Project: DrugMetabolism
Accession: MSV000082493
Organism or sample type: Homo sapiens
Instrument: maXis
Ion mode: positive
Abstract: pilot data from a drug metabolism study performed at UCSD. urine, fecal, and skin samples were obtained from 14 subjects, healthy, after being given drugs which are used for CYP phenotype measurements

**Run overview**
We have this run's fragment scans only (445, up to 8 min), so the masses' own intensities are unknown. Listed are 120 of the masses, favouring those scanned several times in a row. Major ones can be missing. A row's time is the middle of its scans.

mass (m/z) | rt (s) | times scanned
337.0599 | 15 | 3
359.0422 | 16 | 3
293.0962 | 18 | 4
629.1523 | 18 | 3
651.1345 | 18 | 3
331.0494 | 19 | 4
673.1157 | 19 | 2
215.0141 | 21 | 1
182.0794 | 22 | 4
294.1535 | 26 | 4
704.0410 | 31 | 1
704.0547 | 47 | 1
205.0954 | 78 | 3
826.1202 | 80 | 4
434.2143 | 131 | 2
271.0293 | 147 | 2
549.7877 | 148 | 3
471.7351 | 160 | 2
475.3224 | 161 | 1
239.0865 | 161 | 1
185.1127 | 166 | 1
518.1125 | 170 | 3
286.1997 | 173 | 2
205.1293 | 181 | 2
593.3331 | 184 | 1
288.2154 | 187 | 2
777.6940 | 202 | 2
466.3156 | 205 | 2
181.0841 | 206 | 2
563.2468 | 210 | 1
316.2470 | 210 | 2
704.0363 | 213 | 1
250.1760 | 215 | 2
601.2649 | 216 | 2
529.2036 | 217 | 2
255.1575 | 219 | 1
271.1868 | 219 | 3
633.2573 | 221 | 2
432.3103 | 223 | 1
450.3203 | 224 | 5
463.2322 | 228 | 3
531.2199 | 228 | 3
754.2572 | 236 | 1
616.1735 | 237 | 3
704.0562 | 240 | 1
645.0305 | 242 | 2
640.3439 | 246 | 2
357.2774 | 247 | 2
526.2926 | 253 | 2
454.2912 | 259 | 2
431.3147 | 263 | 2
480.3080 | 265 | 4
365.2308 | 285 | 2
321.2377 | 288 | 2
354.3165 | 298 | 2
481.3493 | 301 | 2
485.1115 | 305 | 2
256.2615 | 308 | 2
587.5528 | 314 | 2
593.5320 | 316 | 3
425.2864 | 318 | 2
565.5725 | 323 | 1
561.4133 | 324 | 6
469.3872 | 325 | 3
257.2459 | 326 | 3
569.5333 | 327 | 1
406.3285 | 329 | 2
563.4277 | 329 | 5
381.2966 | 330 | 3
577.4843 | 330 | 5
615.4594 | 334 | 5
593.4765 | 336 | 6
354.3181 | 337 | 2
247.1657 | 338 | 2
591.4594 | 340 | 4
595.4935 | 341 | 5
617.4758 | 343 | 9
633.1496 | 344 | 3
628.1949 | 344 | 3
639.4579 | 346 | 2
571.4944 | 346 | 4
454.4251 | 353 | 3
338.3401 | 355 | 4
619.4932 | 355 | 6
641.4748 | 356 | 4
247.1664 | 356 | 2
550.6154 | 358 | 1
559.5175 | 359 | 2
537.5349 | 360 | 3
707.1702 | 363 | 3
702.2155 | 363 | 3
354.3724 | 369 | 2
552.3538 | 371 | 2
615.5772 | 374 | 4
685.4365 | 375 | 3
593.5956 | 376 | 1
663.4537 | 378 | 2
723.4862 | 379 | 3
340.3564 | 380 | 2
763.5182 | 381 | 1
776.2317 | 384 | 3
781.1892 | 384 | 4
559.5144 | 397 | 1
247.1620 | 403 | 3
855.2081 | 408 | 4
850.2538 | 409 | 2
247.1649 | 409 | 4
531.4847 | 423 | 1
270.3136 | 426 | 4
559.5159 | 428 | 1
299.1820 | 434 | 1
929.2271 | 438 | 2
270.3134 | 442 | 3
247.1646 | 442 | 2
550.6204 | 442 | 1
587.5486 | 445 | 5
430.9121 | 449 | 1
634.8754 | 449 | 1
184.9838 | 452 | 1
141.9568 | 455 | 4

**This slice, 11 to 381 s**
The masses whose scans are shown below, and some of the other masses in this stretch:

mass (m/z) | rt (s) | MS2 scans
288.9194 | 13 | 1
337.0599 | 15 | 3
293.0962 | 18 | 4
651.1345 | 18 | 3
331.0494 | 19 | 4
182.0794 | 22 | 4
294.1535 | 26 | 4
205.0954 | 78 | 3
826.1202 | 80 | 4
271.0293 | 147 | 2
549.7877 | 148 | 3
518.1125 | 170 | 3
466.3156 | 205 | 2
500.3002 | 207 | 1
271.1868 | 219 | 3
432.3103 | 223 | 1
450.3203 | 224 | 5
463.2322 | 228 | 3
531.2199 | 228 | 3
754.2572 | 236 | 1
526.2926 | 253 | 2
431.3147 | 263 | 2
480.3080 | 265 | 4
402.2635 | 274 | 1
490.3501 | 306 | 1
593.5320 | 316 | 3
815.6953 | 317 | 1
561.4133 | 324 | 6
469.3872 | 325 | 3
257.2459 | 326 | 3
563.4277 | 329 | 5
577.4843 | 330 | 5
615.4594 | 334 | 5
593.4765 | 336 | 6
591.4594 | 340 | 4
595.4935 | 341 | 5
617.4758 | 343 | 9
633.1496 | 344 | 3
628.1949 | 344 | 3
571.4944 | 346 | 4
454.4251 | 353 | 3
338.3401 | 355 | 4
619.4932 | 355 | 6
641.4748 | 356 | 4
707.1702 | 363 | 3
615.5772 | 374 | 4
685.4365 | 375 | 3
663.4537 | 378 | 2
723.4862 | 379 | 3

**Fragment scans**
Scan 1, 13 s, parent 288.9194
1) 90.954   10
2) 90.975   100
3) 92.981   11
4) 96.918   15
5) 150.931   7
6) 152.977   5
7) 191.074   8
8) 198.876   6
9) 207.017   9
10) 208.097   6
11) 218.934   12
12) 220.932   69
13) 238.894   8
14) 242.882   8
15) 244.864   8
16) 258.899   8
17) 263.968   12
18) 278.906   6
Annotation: Reads as inorganic or metal-containing ion. This scan alone may not settle the call. Confidence 0.75.

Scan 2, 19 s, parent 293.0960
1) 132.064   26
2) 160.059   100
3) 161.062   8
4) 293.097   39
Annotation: Level 2: EDTA | C10H16N2O8 | [M+H]+ | O=C(O)CN(CCN(CC(=O)O)CC(=O)O)CC(=O)O. Belongs to Carboxylic acids and derivatives.

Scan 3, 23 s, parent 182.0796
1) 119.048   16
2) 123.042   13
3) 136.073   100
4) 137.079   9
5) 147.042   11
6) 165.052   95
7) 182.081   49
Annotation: Level 2: Tyrosine | C9H11NO3 | [M+H]+ | NC(Cc1ccc(O)cc1)C(=O)O. (Carboxylic acids and derivatives)

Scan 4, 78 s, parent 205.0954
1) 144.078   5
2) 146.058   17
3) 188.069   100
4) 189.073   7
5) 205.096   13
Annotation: Level 2: Tryptophan | C11H12N2O2 | [M+H]+ | c12ccccc1[nH]cc2CC(N)C(=O)O The isomer O=C(O)CNCc1c[nH]c2ccccc12 fits about as well. Class: Organoheterocyclic compounds > Indoles and derivatives.

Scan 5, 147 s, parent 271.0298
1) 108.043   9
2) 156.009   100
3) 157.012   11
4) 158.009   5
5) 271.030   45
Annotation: sulfamethizole, C9H10N4O2S2, [M+H]+, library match (level 2). SMILES Cc1nnc(NS(=O)(=O)c2ccc(N)cc2)s1 No standard was run, so an isomer is possible. Compound class: Benzenoids / Benzene and substituted derivatives.

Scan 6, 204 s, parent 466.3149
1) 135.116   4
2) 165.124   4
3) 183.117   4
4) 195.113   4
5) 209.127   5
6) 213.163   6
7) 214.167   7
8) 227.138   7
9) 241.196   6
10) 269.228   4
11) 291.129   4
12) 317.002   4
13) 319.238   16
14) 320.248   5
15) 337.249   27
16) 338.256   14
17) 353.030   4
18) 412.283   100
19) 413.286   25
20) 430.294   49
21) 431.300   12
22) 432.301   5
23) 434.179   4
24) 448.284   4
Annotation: C26H43NO6, [M+H]+: glycocholic acid or an isomer (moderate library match). CC(CCC(=O)NCC(=O)O)C1CCC2C3C(O)CC4CC(O)CCC4(C)C3CC(O)C12C. (Steroids and steroid derivatives)

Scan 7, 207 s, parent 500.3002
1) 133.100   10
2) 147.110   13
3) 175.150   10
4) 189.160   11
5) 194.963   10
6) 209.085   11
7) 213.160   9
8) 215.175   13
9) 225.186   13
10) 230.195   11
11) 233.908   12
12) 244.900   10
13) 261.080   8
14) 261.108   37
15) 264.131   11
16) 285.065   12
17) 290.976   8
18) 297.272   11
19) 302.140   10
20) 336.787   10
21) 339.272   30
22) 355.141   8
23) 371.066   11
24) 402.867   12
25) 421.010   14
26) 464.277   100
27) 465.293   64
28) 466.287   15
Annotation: Mass differences fit 2 H2O to 464.277. Tentative composition C26H46NO6S+. Confidence 0.84. Class: Steroids and steroid derivatives.
Chance of each structure for C26H45NO6S [M+H]+:
  0.22 Taurodeoxycholic acid, CC(CCC(=O)NCCS(=O)(=O)O)C1CCC2C3CCC4CC(O)CCC4(C)C3CC(O)C12C
  0.04 CC(CCC(=O)NCCS(=O)(=O)O)C1CCC2C1C(C)CC1C2C(O)CC2CC(O)CCC21C
  0.74 something else

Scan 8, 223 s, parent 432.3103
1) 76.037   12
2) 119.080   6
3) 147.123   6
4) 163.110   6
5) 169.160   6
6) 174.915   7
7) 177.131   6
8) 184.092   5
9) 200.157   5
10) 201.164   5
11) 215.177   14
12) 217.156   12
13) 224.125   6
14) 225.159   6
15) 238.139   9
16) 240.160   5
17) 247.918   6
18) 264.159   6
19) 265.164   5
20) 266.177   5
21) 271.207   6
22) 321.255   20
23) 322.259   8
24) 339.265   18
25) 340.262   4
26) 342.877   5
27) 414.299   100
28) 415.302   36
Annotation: Composition C26H42NO4+; not identified further. Confidence 0.99.

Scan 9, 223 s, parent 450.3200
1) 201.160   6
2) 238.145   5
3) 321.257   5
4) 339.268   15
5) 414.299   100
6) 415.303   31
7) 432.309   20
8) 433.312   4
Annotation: Glycoursodeoxycholic acid, CC(CCC(=O)NCC(=O)O)C1CCC2C3C(O)CC4CC(O)CCC4(C)C3CCC12C or a close isomer (C26H43NO5, [M+H]+). Confidence 0.99. Class: Steroids and steroid derivatives.

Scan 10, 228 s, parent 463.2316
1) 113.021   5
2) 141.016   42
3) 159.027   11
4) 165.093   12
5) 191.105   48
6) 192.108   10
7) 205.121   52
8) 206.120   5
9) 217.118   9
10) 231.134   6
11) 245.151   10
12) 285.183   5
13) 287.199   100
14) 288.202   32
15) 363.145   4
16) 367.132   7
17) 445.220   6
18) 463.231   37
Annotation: Composition C25H35O8+; not identified further. Confidence 0.97.

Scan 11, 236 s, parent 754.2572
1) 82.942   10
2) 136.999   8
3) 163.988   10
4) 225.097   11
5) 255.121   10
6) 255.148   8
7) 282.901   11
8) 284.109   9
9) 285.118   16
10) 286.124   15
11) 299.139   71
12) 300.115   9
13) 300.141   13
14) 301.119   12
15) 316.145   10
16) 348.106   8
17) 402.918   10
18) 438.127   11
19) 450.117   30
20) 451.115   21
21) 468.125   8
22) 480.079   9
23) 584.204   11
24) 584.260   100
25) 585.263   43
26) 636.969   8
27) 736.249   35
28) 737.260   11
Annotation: Ion C31H50NO16P2+; neutral C31H49NO16P2, RDBE 9; structure open.

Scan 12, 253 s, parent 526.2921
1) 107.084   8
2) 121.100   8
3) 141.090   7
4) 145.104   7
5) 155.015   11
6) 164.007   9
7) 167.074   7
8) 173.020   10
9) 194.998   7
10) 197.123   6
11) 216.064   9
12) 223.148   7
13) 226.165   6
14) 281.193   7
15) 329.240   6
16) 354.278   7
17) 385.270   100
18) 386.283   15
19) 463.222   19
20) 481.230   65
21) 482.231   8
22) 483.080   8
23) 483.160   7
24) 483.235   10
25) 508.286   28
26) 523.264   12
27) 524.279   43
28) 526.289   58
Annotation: lysophosphatidylethanolamine; LPE 22:6; C27H44NO7P; [M+H]+. Double-bond position and branching are not determined.

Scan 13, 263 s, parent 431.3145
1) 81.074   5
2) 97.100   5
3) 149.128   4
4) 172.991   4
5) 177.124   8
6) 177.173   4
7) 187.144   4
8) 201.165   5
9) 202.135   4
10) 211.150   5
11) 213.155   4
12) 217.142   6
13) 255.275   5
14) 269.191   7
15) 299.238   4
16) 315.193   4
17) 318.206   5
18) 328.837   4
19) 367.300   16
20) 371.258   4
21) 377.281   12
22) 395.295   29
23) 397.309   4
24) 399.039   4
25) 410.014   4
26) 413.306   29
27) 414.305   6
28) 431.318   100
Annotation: Composition C27H43O4+; not identified further. Confidence 0.95.

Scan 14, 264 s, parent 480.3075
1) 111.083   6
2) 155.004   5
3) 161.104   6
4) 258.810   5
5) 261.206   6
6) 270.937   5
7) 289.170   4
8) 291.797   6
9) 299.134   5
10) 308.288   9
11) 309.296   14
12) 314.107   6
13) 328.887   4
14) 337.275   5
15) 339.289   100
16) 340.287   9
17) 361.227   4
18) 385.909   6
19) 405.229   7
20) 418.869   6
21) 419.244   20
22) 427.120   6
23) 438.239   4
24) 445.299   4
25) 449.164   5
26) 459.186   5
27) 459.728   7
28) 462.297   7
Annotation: Lipid: LPE 18:1 (C23H46NO7P, [M+H]+). The chain is known only by its carbons and double bonds.

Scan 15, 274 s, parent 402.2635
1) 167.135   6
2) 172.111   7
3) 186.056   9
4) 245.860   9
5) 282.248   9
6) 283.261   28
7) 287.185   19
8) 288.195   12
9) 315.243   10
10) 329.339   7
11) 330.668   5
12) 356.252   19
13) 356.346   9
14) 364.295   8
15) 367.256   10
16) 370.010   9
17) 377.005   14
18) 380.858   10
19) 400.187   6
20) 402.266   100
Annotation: Tentative composition C24H36NO4+. This scan alone may not settle the call.

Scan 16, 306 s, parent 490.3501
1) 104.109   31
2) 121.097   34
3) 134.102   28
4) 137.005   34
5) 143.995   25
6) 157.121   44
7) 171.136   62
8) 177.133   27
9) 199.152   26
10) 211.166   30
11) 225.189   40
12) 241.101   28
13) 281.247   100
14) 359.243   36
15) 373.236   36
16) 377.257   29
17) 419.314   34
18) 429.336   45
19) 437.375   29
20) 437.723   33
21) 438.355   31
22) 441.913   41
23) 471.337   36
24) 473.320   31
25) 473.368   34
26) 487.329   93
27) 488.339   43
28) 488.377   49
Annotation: Mass differences fit NH3 to 473.320. Candidate ion formulas, none certain: C29H48NO5+ 0.47.

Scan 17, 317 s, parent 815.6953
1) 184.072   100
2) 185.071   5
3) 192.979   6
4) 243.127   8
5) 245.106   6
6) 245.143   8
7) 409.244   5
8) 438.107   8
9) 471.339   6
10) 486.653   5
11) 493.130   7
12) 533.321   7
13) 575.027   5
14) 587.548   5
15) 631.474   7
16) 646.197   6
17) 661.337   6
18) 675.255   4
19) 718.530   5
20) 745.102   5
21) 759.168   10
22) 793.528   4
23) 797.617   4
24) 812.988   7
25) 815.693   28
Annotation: Fragments are those of a sphingomyelin. Mass fits SM 42:1;O2, C47H95N2O6P, as [M+H]+. Only the total of carbons and double bonds is known.

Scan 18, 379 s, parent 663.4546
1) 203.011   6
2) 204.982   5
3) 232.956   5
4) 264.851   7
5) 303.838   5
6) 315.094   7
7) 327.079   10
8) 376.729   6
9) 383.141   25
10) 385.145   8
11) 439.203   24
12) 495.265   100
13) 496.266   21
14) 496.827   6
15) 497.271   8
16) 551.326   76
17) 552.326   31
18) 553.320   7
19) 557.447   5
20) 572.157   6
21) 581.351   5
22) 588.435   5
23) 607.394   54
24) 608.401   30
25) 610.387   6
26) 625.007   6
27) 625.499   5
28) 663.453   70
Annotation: [M+H]+ of C42H63O4P. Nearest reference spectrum Tris(2,4-di-tert-butylphenyl)phosphate, CC(C)(C)c1ccc(OP(=O)(Oc2ccc(C(C)(C)C)cc2C(C)(C)C)Oc2ccc(C(C)(C)C)cc2C(C)(C)C)c(C(C)(C)C)c1; the fit is partial, so an isomer is as likely. Class: Organic acids and derivatives / Organic phosphoric acids and derivatives.

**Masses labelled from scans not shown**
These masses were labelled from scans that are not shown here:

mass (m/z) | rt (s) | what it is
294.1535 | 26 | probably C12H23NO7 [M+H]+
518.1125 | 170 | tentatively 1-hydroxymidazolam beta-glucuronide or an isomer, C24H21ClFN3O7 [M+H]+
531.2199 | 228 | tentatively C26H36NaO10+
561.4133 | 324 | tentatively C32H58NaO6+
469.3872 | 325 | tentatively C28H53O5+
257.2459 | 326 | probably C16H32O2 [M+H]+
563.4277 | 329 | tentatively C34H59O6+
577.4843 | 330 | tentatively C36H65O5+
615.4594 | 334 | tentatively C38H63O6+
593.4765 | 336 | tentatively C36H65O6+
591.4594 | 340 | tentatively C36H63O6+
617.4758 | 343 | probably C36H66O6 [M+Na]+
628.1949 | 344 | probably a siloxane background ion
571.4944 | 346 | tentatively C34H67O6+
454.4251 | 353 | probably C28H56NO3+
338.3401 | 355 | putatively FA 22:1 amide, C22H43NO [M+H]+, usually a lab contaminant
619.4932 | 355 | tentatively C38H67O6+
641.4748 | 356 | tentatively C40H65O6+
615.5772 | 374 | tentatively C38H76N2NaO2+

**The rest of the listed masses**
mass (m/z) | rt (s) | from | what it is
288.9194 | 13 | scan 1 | probably an inorganic or metal-containing ion
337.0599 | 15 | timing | probably [M+2Na-H]+ of the molecule that gives 293.0962 (putatively EDTA), usually a lab contaminant
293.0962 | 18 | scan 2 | putatively EDTA, C10H16N2O8 [M+H]+, usually a lab contaminant
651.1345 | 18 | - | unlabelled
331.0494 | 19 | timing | probably [M+K]+ of the molecule that gives 293.0962 (putatively EDTA), usually a lab contaminant
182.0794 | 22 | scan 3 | putatively Tyrosine, C9H11NO3 [M+H]+
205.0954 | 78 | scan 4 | putatively Tryptophan or an isomer, C11H12N2O2 [M+H]+
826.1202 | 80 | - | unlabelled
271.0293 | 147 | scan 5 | putatively sulfamethizole, C9H10N4O2S2 [M+H]+, often an added standard
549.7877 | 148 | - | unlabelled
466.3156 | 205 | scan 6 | tentatively glycocholic acid or an isomer, C26H43NO6 [M+H]+
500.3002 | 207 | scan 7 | tentatively C26H46NO6S+
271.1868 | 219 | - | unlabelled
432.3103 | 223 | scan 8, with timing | probably [M+H-H2O]+ of the molecule that gives 450.3203 (Glycoursodeoxycholic acid or an isomer)
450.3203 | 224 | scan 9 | Glycoursodeoxycholic acid or an isomer, C26H43NO5 [M+H]+
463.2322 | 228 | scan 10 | C25H35O8+
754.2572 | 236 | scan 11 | C31H50NO16P2+
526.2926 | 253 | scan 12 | LPE 22:6, C27H44NO7P [M+H]+
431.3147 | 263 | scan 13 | C27H43O4+
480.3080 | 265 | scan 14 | LPE 18:1, C23H46NO7P [M+H]+
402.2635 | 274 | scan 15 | tentatively C24H36NO4+
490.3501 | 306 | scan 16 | unlabelled
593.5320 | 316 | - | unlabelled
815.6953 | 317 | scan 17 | SM 42:1;O2, C47H95N2O6P [M+H]+
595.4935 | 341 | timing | probably [M+H]+ of the molecule that gives 617.4758 (C36H66O6)
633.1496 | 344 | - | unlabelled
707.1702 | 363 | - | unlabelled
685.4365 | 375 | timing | probably [M+Na]+ of the molecule that gives 663.4537 (tentatively Tris(2,4-di-tert-butylphenyl)phosphate or an isomer), usually a lab contaminant
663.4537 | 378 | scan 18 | tentatively Tris(2,4-di-tert-butylphenyl)phosphate or an isomer, C42H63O4P [M+H]+, usually a lab contaminant
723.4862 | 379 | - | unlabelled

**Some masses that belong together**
- At 18 s, 3 masses probably come from one molecule, putatively EDTA (C10H16N2O8), usually a lab contaminant: 293.0962 [M+H]+, 331.0494 [M+K]+ and 337.0599 [M+2Na-H]+.
- At 224 s, 2 masses probably come from one molecule, Glycoursodeoxycholic acid or an isomer (C26H43NO5): 450.3203 [M+H]+ and 432.3103 [M+H-H2O]+.
- At 343 s, 2 masses probably come from one molecule, C36H66O6: 617.4758 [M+Na]+ and 595.4935 [M+H]+.
- At 378 s, 2 masses probably come from one molecule, tentatively Tris(2,4-di-tert-butylphenyl)phosphate or an isomer (C42H63O4P), usually a lab contaminant: 663.4537 [M+H]+ and 685.4365 [M+Na]+.